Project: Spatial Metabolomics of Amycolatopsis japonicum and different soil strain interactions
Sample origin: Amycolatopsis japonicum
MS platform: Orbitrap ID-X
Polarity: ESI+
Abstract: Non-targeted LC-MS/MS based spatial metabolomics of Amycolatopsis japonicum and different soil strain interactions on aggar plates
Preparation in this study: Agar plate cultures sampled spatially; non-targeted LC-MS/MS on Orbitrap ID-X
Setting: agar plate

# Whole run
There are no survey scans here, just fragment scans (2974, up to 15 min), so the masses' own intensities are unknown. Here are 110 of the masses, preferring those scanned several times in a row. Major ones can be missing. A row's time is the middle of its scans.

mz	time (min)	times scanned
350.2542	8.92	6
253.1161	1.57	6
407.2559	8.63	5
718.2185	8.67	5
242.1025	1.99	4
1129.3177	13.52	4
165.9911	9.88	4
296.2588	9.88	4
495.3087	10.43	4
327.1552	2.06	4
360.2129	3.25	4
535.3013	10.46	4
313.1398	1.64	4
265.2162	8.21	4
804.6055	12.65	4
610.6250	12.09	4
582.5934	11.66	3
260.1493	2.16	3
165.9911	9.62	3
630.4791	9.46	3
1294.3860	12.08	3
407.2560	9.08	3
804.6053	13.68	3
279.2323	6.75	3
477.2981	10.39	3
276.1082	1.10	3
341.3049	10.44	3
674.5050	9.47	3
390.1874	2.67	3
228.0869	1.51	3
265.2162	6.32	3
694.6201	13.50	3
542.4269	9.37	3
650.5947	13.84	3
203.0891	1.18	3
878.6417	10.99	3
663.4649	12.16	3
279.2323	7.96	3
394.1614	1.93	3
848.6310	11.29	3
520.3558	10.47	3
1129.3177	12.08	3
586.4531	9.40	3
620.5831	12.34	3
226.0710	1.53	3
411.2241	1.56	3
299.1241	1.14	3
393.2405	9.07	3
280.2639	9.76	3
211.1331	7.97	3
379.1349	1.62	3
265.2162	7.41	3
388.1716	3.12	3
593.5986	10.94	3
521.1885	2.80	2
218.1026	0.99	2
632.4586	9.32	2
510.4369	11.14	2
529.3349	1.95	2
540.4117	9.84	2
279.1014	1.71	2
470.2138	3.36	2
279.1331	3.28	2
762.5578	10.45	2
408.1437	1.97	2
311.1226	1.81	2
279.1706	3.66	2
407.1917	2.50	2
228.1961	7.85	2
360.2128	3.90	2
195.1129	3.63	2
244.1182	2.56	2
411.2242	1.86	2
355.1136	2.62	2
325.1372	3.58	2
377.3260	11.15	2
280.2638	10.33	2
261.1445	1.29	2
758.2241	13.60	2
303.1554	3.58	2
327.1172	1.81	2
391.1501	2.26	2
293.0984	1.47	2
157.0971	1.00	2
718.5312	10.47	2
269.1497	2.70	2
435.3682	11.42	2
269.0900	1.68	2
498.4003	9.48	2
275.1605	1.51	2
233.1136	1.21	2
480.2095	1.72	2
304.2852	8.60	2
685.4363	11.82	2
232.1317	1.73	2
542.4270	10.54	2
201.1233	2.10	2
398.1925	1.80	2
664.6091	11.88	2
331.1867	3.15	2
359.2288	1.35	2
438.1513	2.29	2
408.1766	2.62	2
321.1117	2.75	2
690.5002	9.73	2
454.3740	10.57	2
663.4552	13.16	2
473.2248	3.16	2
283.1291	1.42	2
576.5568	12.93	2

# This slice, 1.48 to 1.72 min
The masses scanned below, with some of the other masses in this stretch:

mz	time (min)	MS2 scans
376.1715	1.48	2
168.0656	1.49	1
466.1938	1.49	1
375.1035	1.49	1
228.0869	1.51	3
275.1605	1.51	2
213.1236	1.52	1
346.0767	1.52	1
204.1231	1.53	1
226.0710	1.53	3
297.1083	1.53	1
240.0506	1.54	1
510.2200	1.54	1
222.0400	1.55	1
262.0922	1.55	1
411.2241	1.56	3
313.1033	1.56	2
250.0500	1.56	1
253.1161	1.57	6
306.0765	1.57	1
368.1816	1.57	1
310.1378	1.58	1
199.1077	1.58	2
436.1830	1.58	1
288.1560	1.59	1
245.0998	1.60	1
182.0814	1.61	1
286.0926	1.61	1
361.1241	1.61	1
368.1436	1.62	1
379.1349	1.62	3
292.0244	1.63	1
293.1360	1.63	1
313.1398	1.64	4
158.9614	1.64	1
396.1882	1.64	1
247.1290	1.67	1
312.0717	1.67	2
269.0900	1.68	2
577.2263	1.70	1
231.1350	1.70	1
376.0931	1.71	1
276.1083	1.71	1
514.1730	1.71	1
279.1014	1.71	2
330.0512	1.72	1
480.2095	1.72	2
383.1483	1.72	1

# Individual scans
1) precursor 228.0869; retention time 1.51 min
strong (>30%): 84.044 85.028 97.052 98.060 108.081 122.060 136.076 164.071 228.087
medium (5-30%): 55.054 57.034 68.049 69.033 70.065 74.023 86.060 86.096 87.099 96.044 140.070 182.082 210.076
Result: The ion is C10H14NO5+. Estimated probability 1.00. Likely class: Carboxylic acids and derivatives.
Peak assignments:
228.087 C10H14NO5+ (precursor)
210.076 C10H12NO4+ (H2O lost)
182.082 C9H12NO3+ (CH2O2 lost)
164.071 C9H10NO2+ (CH2O2 + H2O lost)
140.070 C7H10NO2+ (C3H4O3 lost)
136.076 C8H10NO+ (C2H4O4 lost)
122.060 C7H8NO+
108.081 C7H10N+
98.060 C5H8NO+
96.044 C5H6NO+
86.060 C4H8NO+
85.028 C4H5O2+
84.044 C4H6NO+
74.023 C2H4NO2+
70.065 C4H8N+
69.033 C4H5O+
68.049 C4H6N+
57.034 C3H5O+
55.054 C4H7+

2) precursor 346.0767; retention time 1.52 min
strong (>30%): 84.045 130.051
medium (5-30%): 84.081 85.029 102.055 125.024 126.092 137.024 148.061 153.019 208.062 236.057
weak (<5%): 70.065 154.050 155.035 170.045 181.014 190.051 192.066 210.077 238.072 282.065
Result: Fragments with one fitting formula: 148.061 C6H6N5+, 126.092 C7H12NO+, 102.055 C4H8NO2+, 85.029 C4H5O2+, 84.081 C5H10N+, 84.045 C4H6NO+. Often a marker: 84.045 (glutamate or glutamine fragment); isomers are possible.

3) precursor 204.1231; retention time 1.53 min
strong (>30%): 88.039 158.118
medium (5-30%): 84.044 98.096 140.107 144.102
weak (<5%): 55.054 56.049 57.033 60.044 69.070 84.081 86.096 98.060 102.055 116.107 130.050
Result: The ion is C9H18NO4+. Estimated probability 1.00. Likely class: Carboxylic acids and derivatives.
Peak assignments:
158.118 C8H16NO2+ (CH2O2 lost)
144.102 C7H14NO2+ (C2H4O2 lost)
140.107 C8H14NO+ (CH2O2 + H2O lost)
130.050 C5H8NO3+ (C4H10O lost)
98.096 C6H12N+
88.039 C3H6NO2+
84.044 C4H6NO+
57.033 C3H5O+
56.049 C3H6N+

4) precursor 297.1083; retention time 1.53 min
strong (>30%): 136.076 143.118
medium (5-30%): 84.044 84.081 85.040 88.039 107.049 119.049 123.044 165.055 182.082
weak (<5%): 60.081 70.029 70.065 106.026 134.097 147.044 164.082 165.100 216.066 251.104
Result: The ion is C13H17N2O6+.

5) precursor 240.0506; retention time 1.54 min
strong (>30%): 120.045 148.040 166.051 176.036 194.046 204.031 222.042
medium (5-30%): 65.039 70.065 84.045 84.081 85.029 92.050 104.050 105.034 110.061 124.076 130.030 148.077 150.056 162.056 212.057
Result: The ion is C10H10NO6+. This ion alone may not settle the call.

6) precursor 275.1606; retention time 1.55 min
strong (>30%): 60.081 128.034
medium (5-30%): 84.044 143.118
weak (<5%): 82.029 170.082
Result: Best ion formula, uncertain: C12H23N2O5+. Estimated probability 0.81.
Peak assignments:
170.082 C8H12NO3+
143.118 C7H15N2O+
128.034 C5H6NO3+
84.044 C4H6NO+
60.081 C3H10N+

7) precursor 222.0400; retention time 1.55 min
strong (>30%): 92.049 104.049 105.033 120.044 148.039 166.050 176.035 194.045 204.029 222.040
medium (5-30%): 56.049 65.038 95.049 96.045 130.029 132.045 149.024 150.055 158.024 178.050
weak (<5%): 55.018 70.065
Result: The ion is C10H8NO5+. Estimated probability 1.00.
Peak assignments:
222.040 C10H8NO5+ (precursor)
204.029 C10H6NO4+ (H2O lost)
194.045 C9H8NO4+ (CO lost)
178.050 C9H8NO3+ (CO2 lost)
176.035 C9H6NO3+ (CH2O2 lost)
166.050 C8H8NO3+ (C2O2 lost)
150.055 C8H8NO2+ (C2O3 lost)
149.024 C8H5O3+ (C2H3NO2 lost)
148.039 C8H6NO2+ (C2H2O3 lost)
132.045 C8H6NO+ (C2H2O4 lost)
120.044 C7H6NO+
105.033 C7H5O+
104.049 C7H6N+
92.049 C6H6N+
65.038 C5H5+
55.018 C3H3O+

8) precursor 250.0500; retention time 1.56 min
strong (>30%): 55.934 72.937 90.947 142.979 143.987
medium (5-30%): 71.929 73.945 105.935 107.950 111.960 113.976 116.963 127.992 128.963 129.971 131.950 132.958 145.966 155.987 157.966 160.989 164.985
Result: Reads as inorganic or metal-containing ion. Estimated probability 0.80.

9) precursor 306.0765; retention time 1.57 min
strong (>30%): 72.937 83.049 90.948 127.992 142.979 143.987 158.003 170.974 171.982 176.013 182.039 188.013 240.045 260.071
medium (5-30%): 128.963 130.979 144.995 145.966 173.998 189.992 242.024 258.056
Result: Reads as iron adduct ion (FeC12H21NO3Na+). Estimated probability 0.83.

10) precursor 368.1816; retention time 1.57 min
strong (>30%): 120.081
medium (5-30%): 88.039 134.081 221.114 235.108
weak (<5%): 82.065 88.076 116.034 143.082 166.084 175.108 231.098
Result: C17H26N3O6+; most likely C17H25N3O6 as [M+H]+. No structure assigned. Estimated probability 0.98.
Peak assignments:
235.108 C12H15N2O3+
221.114 C8H17N2O5+
143.082 C6H11N2O2+
134.081 C5H12NO3+
120.081 C8H10N+
88.039 C3H6NO2+

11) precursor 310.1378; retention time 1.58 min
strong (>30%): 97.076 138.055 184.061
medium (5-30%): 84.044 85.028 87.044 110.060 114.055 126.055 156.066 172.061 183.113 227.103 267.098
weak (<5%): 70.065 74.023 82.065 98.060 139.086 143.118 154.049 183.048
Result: C12H21N3NaO5+; most likely C12H21N3O5 as [M+Na]+. No structure assigned. This scan alone may not settle the call. Estimated probability 0.87.
Candidates for C12H21N3O5 [M+Na]+, with the chance of each:
CC(=O)NCCCCC(NC(=O)CNC(C)=O)C(=O)O (in silico) 15%
not listed 85%
Peak assignments:
227.103 C10H15N2O4+ (C2H6NNaO lost)
184.061 C8H10NO4+
183.113 C9H15N2O2+
172.061 C7H10NO4+
156.066 C7H10NO3+
138.055 C7H8NO2+
126.055 C6H8NO2+
114.055 C5H8NO2+
110.060 C6H8NO+
97.076 C5H9N2+
87.044 C4H7O2+
85.028 C4H5O2+
84.044 C4H6NO+
74.023 C2H4NO2+

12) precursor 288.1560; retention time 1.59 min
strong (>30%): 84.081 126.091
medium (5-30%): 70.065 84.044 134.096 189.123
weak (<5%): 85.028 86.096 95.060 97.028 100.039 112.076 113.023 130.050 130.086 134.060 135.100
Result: Appears at about the same time as scan 11, and the two masses fit one molecule, C12H21N3O5, as [M+Na]+ there and [M+H]+ here. The ion is then C12H22N3O5+.
Candidates for C12H21N3O5 [M+H]+, with the chance of each:
CC(=O)NCCCCC(NC(=O)CNC(C)=O)C(=O)O (in silico) 18%
not listed 82%
Peak assignments:
189.123 C8H17N2O3+ (C4H5NO2 lost)
134.096 C9H12N+
126.091 C7H12NO+
112.076 C6H10NO+
86.096 C5H12N+
84.081 C5H10N+
84.044 C4H6NO+
70.065 C4H8N+

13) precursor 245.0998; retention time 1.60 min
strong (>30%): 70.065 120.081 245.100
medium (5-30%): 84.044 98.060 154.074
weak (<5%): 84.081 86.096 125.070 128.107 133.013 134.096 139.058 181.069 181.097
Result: Fragments with one fitting formula: 120.081 C8H10N+, 98.060 C5H8NO+, 84.044 C4H6NO+, 70.065 C4H8N+. Often a marker: 120.081 (phenylalanine immonium), 70.065 (proline immonium); isomers are possible.

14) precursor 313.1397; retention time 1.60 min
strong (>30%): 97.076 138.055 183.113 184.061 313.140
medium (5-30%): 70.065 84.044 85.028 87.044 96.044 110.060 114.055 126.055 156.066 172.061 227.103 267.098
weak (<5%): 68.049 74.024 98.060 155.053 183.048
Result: The ion is C14H21N2O6+. Estimated probability 0.98.
Peak assignments:
313.140 C14H21N2O6+ (precursor)
267.098 C12H15N2O5+ (C2H6O lost)
227.103 C10H15N2O4+ (C4H6O2 lost)
184.061 C8H10NO4+
183.113 C9H15N2O2+
172.061 C7H10NO4+
156.066 C7H10NO3+
138.055 C7H8NO2+
126.055 C6H8NO2+
114.055 C5H8NO2+
110.060 C6H8NO+
97.076 C5H9N2+
96.044 C5H6NO+
87.044 C4H7O2+
85.028 C4H5O2+
84.044 C4H6NO+
70.065 C4H8N+

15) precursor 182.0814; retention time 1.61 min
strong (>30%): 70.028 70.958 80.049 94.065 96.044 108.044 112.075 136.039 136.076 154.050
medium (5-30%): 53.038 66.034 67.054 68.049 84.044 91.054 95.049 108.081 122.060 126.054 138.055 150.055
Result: The ion is C9H12NO3+. This scan alone may not settle the call. Estimated probability 0.97.
Peak assignments:
154.050 C7H8NO3+ (C2H4 lost)
150.055 C8H8NO2+ (CH4O lost)
138.055 C7H8NO2+ (C2H4O lost)
136.076 C8H10NO+ (CH2O2 lost)
136.039 C7H6NO2+ (C2H6O lost)
126.054 C6H8NO2+ (C3H4O lost)
122.060 C7H8NO+ (C2H4O2 lost)
112.075 C6H10NO+ (C3H2O2 lost)
108.081 C7H10N+ (C2H2O3 lost)
108.044 C6H6NO+ (C3H6O2 lost)
96.044 C5H6NO+ (C4H6O2 lost)
95.049 C6H7O+ (C3H5NO2 lost)
94.065 C6H8N+ (C3H4O3 lost)
91.054 C7H7+ (C2H5NO3 lost)
84.044 C4H6NO+ (C5H6O2 lost)
80.049 C5H6N+
70.028 C3H4NO+
68.049 C4H6N+
67.054 C5H7+
66.034 C4H4N+
53.038 C4H5+

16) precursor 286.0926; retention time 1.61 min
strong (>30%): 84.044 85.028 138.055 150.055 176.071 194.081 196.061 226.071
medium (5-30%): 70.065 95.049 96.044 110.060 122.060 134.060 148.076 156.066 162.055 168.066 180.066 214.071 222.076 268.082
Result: The ion is C12H16NO7+. Estimated probability 0.99.
Peak assignments:
268.082 C12H14NO6+ (H2O lost)
226.071 C10H12NO5+ (C2H4O2 lost)
222.076 C11H12NO4+ (CH2O2 + H2O lost)
214.071 C9H12NO5+ (C3H4O2 lost)
196.061 C9H10NO4+ (C3H6O3 lost)
194.081 C10H12NO3+ (C2H4O4 lost)
180.066 C9H10NO3+
176.071 C10H10NO2+
168.066 C8H10NO3+
162.055 C9H8NO2+
156.066 C7H10NO3+
150.055 C8H8NO2+
148.076 C9H10NO+
138.055 C7H8NO2+
134.060 C8H8NO+
122.060 C7H8NO+
110.060 C6H8NO+
96.044 C5H6NO+
95.049 C6H7O+
85.028 C4H5O2+
84.044 C4H6NO+
70.065 C4H8N+

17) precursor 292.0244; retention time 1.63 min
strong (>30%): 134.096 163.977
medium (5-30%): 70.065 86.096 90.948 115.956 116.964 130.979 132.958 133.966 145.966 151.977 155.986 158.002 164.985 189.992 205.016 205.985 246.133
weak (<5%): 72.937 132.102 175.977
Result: Reads as inorganic or metal-containing ion. Estimated probability 0.80.

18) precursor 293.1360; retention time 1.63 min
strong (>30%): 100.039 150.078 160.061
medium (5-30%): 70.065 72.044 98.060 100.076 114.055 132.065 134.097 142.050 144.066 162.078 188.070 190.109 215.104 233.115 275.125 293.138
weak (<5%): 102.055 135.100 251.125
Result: Best ion formula, uncertain: C11H21N2O7+. This ion alone may not settle the call. Estimated probability 0.60.
Peak assignments:
162.078 C9H10N2O+•
160.061 C6H10NO4+
150.078 C8H10N2O+•
144.066 C6H10NO3+
142.050 C6H8NO3+
134.097 C9H12N+
132.065 C5H10NO3+
114.055 C5H8NO2+
102.055 C4H8NO2+
100.076 C5H10NO+
100.039 C4H6NO2+
98.060 C5H8NO+
72.044 C3H6NO+
70.065 C4H8N+

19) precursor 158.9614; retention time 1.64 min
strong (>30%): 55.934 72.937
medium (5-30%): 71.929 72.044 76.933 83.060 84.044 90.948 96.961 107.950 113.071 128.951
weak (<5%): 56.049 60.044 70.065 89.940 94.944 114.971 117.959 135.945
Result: Reads as salt cluster ion. Estimated probability 0.80.

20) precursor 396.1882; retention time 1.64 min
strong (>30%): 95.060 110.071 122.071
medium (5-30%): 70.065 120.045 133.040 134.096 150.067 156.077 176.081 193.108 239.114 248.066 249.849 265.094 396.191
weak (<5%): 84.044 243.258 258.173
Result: Fragments with one fitting formula: 134.096 C9H12N+, 122.071 C6H8N3+, 110.071 C5H8N3+, 95.060 C5H7N2+, 70.065 C4H8N+. Often a marker: 110.071 (histidine immonium); isomers are possible. Formula candidates: C17H26N5O6+, score 0.26.

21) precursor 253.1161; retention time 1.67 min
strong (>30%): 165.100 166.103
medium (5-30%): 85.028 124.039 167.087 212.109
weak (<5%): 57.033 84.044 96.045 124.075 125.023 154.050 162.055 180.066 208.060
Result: The ion is C10H18N2NaO4+. This scan alone may not settle the call. Much of the strong signal is not assigned to this ion.

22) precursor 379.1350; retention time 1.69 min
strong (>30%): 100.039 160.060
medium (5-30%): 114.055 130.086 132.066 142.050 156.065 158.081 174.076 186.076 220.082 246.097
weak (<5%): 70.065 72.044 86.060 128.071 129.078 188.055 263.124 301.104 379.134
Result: C14H23N2O10+; most likely C14H22N2O10 as [M+H]+. No structure assigned. Estimated probability 0.98. Likely class: Carboxylic acids and derivatives.
Peak assignments:
379.134 C14H23N2O10+ (precursor)
246.097 C10H16NO6+
220.082 C8H14NO6+
186.076 C8H12NO4+
174.076 C7H12NO4+
160.060 C6H10NO4+
158.081 C7H12NO3+
156.065 C7H10NO3+
142.050 C6H8NO3+
132.066 C5H10NO3+
130.086 C6H12NO2+
114.055 C5H8NO2+
100.039 C4H6NO2+
72.044 C3H6NO+

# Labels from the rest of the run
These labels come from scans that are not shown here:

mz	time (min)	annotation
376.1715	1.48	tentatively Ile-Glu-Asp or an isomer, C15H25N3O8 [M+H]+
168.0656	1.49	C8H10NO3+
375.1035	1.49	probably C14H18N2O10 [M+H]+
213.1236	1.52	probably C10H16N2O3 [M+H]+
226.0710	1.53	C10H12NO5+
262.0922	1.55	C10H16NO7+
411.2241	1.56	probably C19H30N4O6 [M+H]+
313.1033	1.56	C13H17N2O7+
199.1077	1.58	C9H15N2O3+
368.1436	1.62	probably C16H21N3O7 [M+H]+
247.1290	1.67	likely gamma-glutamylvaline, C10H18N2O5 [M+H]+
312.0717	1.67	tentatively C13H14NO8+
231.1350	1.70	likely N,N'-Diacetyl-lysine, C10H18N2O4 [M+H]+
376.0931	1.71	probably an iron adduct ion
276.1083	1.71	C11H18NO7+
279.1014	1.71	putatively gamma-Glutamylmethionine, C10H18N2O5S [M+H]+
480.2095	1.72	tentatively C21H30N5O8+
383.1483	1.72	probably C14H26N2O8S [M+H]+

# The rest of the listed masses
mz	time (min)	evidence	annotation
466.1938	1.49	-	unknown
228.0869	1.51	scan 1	C10H14NO5+
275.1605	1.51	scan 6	tentatively C12H23N2O5+
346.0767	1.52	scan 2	unknown
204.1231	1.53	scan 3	C9H18NO4+
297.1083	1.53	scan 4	probably C13H17N2O6+
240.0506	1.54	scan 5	probably C10H10NO6+
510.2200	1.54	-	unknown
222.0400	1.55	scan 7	C10H8NO5+
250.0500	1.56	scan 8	probably an inorganic or metal-containing ion
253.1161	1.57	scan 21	probably C10H18N2NaO4+ (the spectrum may be mixed)
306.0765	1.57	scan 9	probably an iron adduct ion
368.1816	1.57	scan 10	probably C17H25N3O6 [M+H]+
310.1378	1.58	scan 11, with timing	probably [M+Na]+ of the molecule that gives 288.1560 (C12H21N3O5)
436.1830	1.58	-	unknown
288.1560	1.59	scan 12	probably C12H21N3O5 [M+H]+
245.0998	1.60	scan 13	unknown
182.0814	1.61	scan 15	probably C9H12NO3+
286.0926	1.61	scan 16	C12H16NO7+
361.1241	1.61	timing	probably [M+H-H2O]+ of the molecule that gives 379.1349 (C14H22N2O10)
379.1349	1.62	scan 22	probably C14H22N2O10 [M+H]+
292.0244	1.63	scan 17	probably an inorganic or metal-containing ion
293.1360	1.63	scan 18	tentatively C11H21N2O7+
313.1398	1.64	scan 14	C14H21N2O6+
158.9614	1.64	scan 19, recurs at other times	probably a salt cluster ion (perhaps background, or a peak's tail)
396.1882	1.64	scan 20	unknown
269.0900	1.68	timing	probably [M+K]+ of the molecule that gives 231.1350 (likely N,N'-Diacetyl-lysine)
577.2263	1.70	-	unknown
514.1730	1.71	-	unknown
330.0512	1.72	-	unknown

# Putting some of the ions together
- At 1.59 min, 2 masses probably come from one molecule, C12H21N3O5: 288.1560 [M+H]+ and 310.1378 [M+Na]+.
- At 1.62 min, 2 masses probably come from one molecule, C14H22N2O10: 379.1349 [M+H]+ and 361.1241 [M+H-H2O]+.
- At 1.70 min, 2 masses probably come from one molecule, likely N,N'-Diacetyl-lysine (C10H18N2O4): 231.1350 [M+H]+ and 269.0900 [M+K]+.